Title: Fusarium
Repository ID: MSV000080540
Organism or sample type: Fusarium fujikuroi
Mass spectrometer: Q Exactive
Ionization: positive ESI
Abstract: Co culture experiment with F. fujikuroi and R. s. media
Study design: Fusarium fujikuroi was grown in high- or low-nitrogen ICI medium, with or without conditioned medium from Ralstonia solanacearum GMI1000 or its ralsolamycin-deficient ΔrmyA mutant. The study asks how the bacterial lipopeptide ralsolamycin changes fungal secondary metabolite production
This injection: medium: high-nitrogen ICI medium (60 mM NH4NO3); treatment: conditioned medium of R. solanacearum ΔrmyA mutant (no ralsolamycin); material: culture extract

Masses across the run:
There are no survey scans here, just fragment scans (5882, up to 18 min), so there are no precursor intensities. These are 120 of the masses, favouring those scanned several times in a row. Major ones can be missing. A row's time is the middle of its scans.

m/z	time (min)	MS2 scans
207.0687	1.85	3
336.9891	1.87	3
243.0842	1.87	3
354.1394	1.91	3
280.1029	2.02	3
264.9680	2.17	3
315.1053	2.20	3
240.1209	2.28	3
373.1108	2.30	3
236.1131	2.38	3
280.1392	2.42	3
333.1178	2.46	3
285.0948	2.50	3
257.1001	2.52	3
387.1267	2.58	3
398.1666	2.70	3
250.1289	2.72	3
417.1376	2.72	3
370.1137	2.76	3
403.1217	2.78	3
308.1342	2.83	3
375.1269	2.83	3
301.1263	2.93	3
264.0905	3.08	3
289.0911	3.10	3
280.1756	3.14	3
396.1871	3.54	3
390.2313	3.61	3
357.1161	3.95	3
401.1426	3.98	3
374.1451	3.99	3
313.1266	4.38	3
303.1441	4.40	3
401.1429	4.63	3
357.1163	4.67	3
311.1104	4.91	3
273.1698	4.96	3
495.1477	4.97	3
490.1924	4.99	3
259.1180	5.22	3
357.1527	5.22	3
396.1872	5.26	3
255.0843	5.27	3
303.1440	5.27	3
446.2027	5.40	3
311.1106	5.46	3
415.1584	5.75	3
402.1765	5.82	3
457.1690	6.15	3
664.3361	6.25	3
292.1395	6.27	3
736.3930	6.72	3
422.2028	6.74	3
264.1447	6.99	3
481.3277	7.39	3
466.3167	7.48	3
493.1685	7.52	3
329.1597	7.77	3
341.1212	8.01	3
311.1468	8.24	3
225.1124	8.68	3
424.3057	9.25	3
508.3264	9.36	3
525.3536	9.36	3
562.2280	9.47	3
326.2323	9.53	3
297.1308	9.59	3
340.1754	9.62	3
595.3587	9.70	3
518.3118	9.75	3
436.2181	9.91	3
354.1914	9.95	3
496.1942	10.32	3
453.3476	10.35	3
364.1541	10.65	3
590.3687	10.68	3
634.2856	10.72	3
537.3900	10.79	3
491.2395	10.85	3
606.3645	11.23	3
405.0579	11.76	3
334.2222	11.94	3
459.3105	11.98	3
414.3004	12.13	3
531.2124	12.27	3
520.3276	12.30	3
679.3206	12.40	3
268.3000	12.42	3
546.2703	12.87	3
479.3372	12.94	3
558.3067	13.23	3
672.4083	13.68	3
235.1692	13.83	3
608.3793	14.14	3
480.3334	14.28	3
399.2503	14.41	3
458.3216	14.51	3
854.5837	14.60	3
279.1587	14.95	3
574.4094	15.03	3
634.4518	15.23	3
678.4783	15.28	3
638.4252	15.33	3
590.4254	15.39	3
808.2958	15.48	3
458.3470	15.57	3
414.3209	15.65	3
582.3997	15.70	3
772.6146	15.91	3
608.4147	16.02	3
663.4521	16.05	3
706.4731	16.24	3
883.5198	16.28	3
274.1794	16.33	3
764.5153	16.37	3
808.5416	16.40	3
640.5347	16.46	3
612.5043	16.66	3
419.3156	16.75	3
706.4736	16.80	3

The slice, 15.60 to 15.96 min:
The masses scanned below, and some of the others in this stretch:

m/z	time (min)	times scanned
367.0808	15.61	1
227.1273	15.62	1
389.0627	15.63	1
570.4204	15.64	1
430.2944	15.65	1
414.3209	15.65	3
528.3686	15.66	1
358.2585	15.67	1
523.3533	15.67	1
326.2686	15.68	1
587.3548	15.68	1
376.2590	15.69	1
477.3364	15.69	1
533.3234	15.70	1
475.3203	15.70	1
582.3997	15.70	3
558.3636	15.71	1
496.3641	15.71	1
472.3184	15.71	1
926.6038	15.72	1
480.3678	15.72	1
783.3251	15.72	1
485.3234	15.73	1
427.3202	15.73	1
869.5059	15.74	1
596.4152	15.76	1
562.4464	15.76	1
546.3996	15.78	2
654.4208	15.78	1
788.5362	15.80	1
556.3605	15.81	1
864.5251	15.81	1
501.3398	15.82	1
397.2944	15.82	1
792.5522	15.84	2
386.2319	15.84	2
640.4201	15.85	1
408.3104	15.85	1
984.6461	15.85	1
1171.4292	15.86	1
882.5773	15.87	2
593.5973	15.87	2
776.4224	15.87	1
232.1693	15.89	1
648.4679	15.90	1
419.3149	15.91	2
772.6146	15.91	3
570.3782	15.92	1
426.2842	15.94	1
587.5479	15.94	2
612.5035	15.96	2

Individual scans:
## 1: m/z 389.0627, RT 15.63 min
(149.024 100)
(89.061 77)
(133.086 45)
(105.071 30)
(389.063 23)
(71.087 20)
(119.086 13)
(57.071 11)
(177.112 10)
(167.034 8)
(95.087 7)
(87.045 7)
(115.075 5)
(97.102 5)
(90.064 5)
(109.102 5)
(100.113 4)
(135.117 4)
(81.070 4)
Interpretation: Ion formula probably C20H14NaO7+. Another ion of the same compound would help confirm this.

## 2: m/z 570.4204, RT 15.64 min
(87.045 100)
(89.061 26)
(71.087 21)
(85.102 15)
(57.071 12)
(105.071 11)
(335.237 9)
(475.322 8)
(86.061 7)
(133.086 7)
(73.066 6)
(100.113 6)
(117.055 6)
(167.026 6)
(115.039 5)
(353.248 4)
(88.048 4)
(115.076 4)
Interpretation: [M+NH4]+ of C28H56O10; a weak lead is CCCCCCCCCCOCCOCCOCCOCCOCCOCCOCCOCCOC(C)=O or something close to it. Estimated probability 0.60.
Peak assignments: 57.071 C4H9+; 71.087 C5H11+; 73.066 C4H9O+; 85.102 C6H13+; 87.045 C4H7O2+; 89.061 C4H9O2+; 105.071 C8H9+; 115.039 C5H7O3+; 115.076 C6H11O2+; 117.055 C5H9O3+; 133.086 C6H13O3+

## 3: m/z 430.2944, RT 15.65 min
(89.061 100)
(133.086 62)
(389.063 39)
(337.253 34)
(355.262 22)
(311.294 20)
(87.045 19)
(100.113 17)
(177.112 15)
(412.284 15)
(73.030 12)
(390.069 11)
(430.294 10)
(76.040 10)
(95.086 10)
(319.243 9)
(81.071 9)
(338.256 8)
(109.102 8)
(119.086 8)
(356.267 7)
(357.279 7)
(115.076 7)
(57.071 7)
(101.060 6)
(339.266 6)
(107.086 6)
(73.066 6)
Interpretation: The ion is C26H40NO4+. A better scan would help confirm this. Estimated probability 0.93.
Peak assignments: 57.071 C4H9+; 73.030 C3H5O2+; 73.066 C4H9O+; 76.040 C2H6NO2+; 81.071 C6H9+; 87.045 C4H7O2+; 95.086 C7H11+; 100.113 C6H14N+; 101.060 C5H9O2+; 107.086 C8H11+; 109.102 C8H13+; 115.076 C6H11O2+; 119.086 C9H11+; 319.243 C24H31+; 337.253 C24H33O+ loss of C2H7NO3; 357.279 C24H37O2+ loss of C2H3NO2; 412.284 C26H38NO3+ loss of H2O; 430.294 precursor

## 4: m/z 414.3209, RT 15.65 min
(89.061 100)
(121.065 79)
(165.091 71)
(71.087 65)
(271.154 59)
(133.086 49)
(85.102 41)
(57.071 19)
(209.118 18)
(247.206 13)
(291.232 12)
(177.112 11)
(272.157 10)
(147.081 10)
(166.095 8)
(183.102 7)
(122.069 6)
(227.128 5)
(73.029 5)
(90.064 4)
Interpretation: [M+NH4]+ of C23H40O5; a weak lead is nonoxynol 4, CCCCCCCCCc1ccc(OCCOCCOCCOCCO)cc1 or something close to it. Estimated probability 0.51.
Peak assignments: 57.071 C4H9+; 71.087 C5H11+; 73.029 C3H5O2+; 85.102 C6H13+; 121.065 C8H9O+; 147.081 C10H11O+; 165.091 C10H13O2+; 183.102 C10H15O3+; 209.118 C12H17O3+; 227.128 C12H19O4+; 271.154 C14H23O5+

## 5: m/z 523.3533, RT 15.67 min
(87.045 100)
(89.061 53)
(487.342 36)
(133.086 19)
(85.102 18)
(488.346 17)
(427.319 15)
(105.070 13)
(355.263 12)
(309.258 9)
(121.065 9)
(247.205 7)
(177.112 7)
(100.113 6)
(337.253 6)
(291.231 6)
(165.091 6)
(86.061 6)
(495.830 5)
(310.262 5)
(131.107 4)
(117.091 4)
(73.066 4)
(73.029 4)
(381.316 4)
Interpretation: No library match. No formula scored well. Low-mass fragments fit 105.070 C8H9+, 100.113 C6H14N+, 89.061 C4H9O2+, 87.045 C4H7O2+, 86.061 C4H8NO+, 85.102 C6H13+.

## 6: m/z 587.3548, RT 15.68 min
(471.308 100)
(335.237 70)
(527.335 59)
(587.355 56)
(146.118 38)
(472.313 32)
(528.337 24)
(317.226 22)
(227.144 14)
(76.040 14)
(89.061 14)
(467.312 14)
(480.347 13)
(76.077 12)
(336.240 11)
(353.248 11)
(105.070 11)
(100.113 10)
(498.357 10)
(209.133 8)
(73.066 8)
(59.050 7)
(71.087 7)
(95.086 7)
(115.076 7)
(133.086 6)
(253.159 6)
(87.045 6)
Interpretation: Likely formula C32H52O8 ([M+Na]+, ion C32H52NaO8+). A better scan would help confirm this. Estimated probability 0.91.
Peak assignments: 59.050 C3H7O+; 71.087 C5H11+; 73.066 C4H9O+; 87.045 C4H7O2+; 95.086 C7H11+; 105.070 C8H9+; 115.076 C6H11O2+; 209.133 C16H17+; 227.144 C16H19O+; 335.237 C22H32NaO+; 467.312 C28H44NaO4+; 471.308 C27H44NaO5+; 480.347 C28H48O6+•; 527.335 C30H48NaO6+ loss of C2H4O2; 587.355 precursor

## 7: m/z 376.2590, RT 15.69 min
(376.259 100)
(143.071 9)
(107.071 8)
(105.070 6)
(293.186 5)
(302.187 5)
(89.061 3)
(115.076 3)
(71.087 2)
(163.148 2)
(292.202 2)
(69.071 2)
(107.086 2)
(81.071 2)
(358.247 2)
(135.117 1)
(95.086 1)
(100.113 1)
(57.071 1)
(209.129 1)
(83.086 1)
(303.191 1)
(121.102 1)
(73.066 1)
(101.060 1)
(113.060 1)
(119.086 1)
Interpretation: Ion formula probably C21H34N3O3+. Estimated probability 0.83.
Peak assignments: 57.071 C4H9+; 69.071 C5H9+; 71.087 C5H11+; 73.066 C4H9O+; 81.071 C6H9+; 83.086 C6H11+; 95.086 C7H11+; 100.113 C6H14N+; 101.060 C5H9O2+; 105.070 C8H9+; 107.071 C4H11O3+; 107.086 C8H11+; 113.060 C6H9O2+; 115.076 C6H11O2+; 119.086 C9H11+; 121.102 C9H13+; 135.117 C10H15+; 163.148 C12H19+; 209.129 C11H17N2O2+; 292.202 C16H26N3O2+ loss of C5H8O; 293.186 C16H25N2O3+ loss of C5H9N; 302.187 C17H24N3O2+ loss of C4H10O; 376.259 precursor

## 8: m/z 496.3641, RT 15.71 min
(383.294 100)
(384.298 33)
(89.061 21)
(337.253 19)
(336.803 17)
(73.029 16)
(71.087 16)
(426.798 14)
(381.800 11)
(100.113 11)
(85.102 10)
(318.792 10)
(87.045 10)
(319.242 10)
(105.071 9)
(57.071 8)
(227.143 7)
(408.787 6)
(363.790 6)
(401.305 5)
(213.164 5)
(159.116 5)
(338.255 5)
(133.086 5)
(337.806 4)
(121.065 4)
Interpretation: [M+NH4]+ of C28H46O6; a weak lead is CCOC(=O)CCC(C)C1CCC2C3C(O)CC4CC(OC(C)=O)CCC4(C)C3CC(O)C12C or something close to it. Estimated probability 0.50.
Possible structures for C28H46O6 [M+NH4]+ (probability): CCOC(=O)CCC(C)C1CCC2C3C(O)CC4CC(OC(C)=O)CCC4(C)C3CC(O)C12C, p=0.10; CC(CCC(=O)OCC=CCO)C1CCC2C3C(O)CC4CC(O)CCC4(C)C3CC(O)C12C, p=0.07; something else, p=0.83
Peak assignments: 57.071 C4H9+; 71.087 C5H11+; 73.029 C3H5O2+; 85.102 C6H13+; 87.045 C4H7O2+; 105.071 C8H9+; 121.065 C8H9O+; 159.116 C12H15+; 213.164 C16H21+; 227.143 C16H19O+; 383.294 C26H39O2+; 401.305 C26H41O3+

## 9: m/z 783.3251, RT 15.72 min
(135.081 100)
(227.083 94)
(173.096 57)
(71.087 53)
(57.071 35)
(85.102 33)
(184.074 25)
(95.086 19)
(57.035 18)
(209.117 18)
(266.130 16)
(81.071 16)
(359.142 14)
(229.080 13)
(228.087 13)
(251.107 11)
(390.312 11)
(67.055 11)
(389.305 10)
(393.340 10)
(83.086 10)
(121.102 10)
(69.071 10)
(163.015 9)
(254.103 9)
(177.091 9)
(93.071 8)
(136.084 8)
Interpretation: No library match. No formula scored well. Low-mass fragments fit 121.102 C9H13+, 95.086 C7H11+, 93.071 C7H9+, 85.102 C6H13+, 83.086 C6H11+, 81.071 C6H9+, 71.087 C5H11+, 69.071 C5H9+, 67.055 C5H7+, 57.071 C4H9+, 57.035 C3H5O+.

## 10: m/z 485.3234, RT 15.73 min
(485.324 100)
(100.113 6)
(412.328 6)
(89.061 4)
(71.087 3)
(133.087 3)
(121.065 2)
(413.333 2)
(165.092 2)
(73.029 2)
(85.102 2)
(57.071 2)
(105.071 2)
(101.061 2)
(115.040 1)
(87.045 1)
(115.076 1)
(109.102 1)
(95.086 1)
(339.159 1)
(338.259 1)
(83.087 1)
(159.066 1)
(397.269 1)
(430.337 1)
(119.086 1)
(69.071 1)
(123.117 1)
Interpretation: Likely formula C28H46O5 ([M+Na]+, ion C28H46NaO5+). Another ion of the same compound would help confirm this. Estimated probability 0.88.
Peak assignments: 57.071 C4H9+; 69.071 C5H9+; 71.087 C5H11+; 73.029 C3H5O2+; 83.087 C6H11+; 85.102 C6H13+; 87.045 C4H7O2+; 95.086 C7H11+; 101.061 C5H9O2+; 105.071 C8H9+; 109.102 C8H13+; 115.040 C5H7O3+; 115.076 C6H11O2+; 119.086 C9H11+; 121.065 C8H9O+; 123.117 C9H15+; 159.066 C7H11O4+; 165.092 C10H13O2+; 338.259 C22H35NaO+•; 485.324 precursor

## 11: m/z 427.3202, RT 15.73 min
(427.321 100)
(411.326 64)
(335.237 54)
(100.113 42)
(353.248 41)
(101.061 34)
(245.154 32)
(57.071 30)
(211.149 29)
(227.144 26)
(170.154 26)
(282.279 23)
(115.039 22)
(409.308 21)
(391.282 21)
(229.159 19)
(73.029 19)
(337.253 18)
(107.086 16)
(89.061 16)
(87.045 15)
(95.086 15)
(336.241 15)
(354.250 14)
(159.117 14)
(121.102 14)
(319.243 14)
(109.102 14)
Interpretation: Likely formula C28H46O5 ([M+H-2H2O]+, ion C28H43O3+). Estimated probability 0.76.
Peak assignments: 57.071 C4H9+; 73.029 C3H5O2+; 87.045 C4H7O2+; 95.086 C7H11+; 101.061 C5H9O2+; 107.086 C8H11+; 109.102 C8H13+; 115.039 C5H7O3+; 121.102 C9H13+; 159.117 C12H15+; 211.149 C16H19+; 227.144 C16H19O+; 229.159 C16H21O+; 245.154 C16H21O2+; 337.253 C24H33O+ loss of C4H10O2; 353.248 C24H33O2+ loss of C4H10O; 427.321 precursor

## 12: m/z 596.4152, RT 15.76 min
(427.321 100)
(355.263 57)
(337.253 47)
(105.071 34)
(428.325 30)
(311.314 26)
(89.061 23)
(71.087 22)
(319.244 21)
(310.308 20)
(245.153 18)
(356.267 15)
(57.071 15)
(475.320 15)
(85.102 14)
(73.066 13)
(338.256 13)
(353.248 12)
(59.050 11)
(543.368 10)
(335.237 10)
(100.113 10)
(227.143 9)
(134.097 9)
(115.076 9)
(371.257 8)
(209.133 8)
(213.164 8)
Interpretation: Likely formula C33H54O8 ([M+NH4]+, ion C33H58NO8+). Some main peaks are unassigned, so the spectrum may be mixed.

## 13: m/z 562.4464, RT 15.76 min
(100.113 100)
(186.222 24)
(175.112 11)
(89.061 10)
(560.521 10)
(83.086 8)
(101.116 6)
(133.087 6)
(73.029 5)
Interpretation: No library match. Candidate ion formulas, none certain: C34H60NO5+ 0.79. Under C34H60NO5+: peaks explained: 186.222 C12H28N+, 175.112 C12H15O+, 83.086 C6H11+, 73.029 C3H5O2+.

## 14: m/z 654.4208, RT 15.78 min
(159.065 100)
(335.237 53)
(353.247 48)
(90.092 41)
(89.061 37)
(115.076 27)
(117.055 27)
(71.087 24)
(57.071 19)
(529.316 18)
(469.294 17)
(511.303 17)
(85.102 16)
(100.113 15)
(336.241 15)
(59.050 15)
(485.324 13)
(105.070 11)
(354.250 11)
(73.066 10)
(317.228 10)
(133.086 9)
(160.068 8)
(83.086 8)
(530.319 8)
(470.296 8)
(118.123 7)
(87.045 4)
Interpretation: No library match. No formula scored well. Low-mass fragments fit 118.123 C6H16NO+, 117.055 C5H9O3+, 105.070 C8H9+, 100.113 C6H14N+, 90.092 C4H12NO+, 89.061 C4H9O2+, 85.102 C6H13+, 83.086 C6H11+, 73.066 C4H9O+, 71.087 C5H11+, 59.050 C3H7O+, 57.071 C4H9+.

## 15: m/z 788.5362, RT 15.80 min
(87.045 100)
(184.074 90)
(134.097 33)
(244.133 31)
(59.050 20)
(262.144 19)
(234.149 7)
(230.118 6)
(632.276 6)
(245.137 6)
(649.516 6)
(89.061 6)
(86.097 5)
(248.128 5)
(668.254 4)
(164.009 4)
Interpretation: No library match. No formula scored well. Low-mass fragments fit 134.097 C9H12N+, 89.061 C4H9O2+, 87.045 C4H7O2+, 86.097 C5H12N+, 59.050 C3H7O+.

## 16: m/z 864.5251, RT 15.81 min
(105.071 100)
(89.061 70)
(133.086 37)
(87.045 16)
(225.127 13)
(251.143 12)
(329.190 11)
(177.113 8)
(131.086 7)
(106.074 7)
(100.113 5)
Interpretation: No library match. No formula scored well. Low-mass fragments fit 131.086 C10H11+, 105.071 C8H9+, 89.061 C4H9O2+, 87.045 C4H7O2+.

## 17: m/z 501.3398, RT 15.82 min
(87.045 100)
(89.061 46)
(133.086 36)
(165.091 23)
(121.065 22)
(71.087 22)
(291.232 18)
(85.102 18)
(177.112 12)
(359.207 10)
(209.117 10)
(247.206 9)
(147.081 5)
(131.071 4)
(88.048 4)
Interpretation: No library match. Candidate ion formulas, none certain: C27H49O8+ 0.21. Low-mass fragments fit 89.061 C4H9O2+, 87.045 C4H7O2+, 85.102 C6H13+, 71.087 C5H11+.

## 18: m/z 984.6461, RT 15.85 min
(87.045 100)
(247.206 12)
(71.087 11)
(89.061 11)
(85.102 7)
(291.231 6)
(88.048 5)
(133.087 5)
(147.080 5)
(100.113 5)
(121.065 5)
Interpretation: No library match. No formula scored well. Low-mass fragments fit 89.061 C4H9O2+, 87.045 C4H7O2+, 85.102 C6H13+, 71.087 C5H11+.

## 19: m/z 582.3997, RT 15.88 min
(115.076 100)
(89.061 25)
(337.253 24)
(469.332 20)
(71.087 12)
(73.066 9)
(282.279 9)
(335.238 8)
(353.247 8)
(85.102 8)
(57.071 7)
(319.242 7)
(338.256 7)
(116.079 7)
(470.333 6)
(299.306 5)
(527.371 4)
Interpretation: Comes out with scan 6, and the two masses fit one molecule, C32H52O8, as [M+Na]+ there and [M+NH4]+ here. So this ion is probably C32H56NO8+.
Peak assignments: 57.071 C4H9+; 71.087 C5H11+; 73.066 C4H9O+; 85.102 C6H13+; 115.076 C6H11O2+; 282.279 C18H36NO+; 319.242 C24H31+; 469.332 C30H45O4+

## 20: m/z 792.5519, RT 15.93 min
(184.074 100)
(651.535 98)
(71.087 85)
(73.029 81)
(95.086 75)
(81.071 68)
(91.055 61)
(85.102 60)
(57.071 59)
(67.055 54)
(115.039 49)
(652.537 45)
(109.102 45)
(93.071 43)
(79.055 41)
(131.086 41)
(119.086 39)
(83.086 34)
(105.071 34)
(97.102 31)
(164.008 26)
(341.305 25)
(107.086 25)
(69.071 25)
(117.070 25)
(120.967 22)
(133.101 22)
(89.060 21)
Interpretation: Ion formula probably C45H79NO8P+. Estimated probability 0.81.
Peak assignments: 57.071 C4H9+; 67.055 C5H7+; 69.071 C5H9+; 71.087 C5H11+; 73.029 C3H5O2+; 79.055 C6H7+; 81.071 C6H9+; 83.086 C6H11+; 85.102 C6H13+; 91.055 C7H7+; 93.071 C7H9+; 95.086 C7H11+; 97.102 C7H13+; 105.071 C8H9+; 107.086 C8H11+; 109.102 C8H13+; 115.039 C5H7O3+; 117.070 C9H9+; 119.086 C9H11+; 131.086 C10H11+; 133.101 C10H13+; 184.074 C5H15NO4P+; 341.305 C21H41O3+

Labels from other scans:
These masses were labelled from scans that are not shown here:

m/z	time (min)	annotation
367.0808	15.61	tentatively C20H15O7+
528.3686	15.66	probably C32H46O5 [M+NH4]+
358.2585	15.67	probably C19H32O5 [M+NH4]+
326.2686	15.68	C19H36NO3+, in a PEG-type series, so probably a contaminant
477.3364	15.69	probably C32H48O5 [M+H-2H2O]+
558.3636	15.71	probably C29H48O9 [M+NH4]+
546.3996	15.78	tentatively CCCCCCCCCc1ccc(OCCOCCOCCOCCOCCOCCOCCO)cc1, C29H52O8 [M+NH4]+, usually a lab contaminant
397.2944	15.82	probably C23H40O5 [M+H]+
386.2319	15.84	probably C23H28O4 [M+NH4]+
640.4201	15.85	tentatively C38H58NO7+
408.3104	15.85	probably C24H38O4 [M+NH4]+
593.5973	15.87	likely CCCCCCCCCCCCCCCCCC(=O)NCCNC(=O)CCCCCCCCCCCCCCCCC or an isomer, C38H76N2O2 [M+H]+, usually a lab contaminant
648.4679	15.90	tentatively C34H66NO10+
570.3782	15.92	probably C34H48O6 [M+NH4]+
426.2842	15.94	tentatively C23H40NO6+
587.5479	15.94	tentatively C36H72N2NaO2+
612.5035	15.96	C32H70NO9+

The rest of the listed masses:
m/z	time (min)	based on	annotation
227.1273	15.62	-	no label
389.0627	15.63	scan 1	tentatively C20H14NaO7+
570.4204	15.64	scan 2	tentatively CCCCCCCCCCOCCOCCOCCOCCOCCOCCOCCOCCOC(C)=O or an isomer, C28H56O10 [M+NH4]+, usually a lab contaminant
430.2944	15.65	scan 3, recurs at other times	probably C26H40NO4+ (perhaps background, or a peak's tail)
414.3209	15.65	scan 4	tentatively nonoxynol 4 or an isomer, C23H40O5 [M+NH4]+, usually a lab contaminant
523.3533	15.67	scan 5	no label
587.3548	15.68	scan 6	probably C32H52O8 [M+Na]+
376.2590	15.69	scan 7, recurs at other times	tentatively C21H34N3O3+ (perhaps background, or a peak's tail)
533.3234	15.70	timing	probably [M+Na]+ of the molecule that gives 528.3686 (C32H46O5)
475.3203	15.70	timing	probably [M+H-2H2O]+ of the molecule that gives 528.3686 (C32H46O5)
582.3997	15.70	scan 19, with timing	probably [M+NH4]+ of the molecule that gives 587.3548 (C32H52O8)
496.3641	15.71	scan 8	tentatively CCOC(=O)CCC(C)C1CCC2C3C(O)CC4CC(OC(C)=O)CCC4(C)C3CC(O)C12C or an isomer, C28H46O6 [M+NH4]+
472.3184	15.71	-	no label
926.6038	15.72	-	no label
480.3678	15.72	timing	probably [M+NH4]+ of the molecule that gives 485.3234 (C28H46O5)
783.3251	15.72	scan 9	no label
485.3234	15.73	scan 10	probably C28H46O5 [M+Na]+
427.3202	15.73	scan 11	probably C28H46O5 [M+H-2H2O]+
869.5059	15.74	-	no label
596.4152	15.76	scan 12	probably C33H54O8 [M+NH4]+ (the spectrum may be mixed)
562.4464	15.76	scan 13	no label
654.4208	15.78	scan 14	no label
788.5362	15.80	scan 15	no label
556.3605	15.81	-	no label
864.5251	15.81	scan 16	no label
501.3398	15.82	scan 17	no label
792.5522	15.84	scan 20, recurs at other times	tentatively C45H79NO8P+ (perhaps background, or a peak's tail)
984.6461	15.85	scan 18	no label
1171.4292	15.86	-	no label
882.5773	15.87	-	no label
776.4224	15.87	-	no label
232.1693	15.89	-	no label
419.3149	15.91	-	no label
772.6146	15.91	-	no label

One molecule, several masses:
- At 15.66 min, 3 masses probably come from one molecule, C32H46O5: 528.3686 [M+NH4]+, 533.3234 [M+Na]+ and 475.3203 [M+H-2H2O]+.
- At 15.68 min, 2 masses probably come from one molecule, C32H52O8: 587.3548 [M+Na]+ and 582.3997 [M+NH4]+.
- At 15.73 min, 2 masses probably come from one molecule, C28H46O5: 485.3234 [M+Na]+ and 480.3678 [M+NH4]+.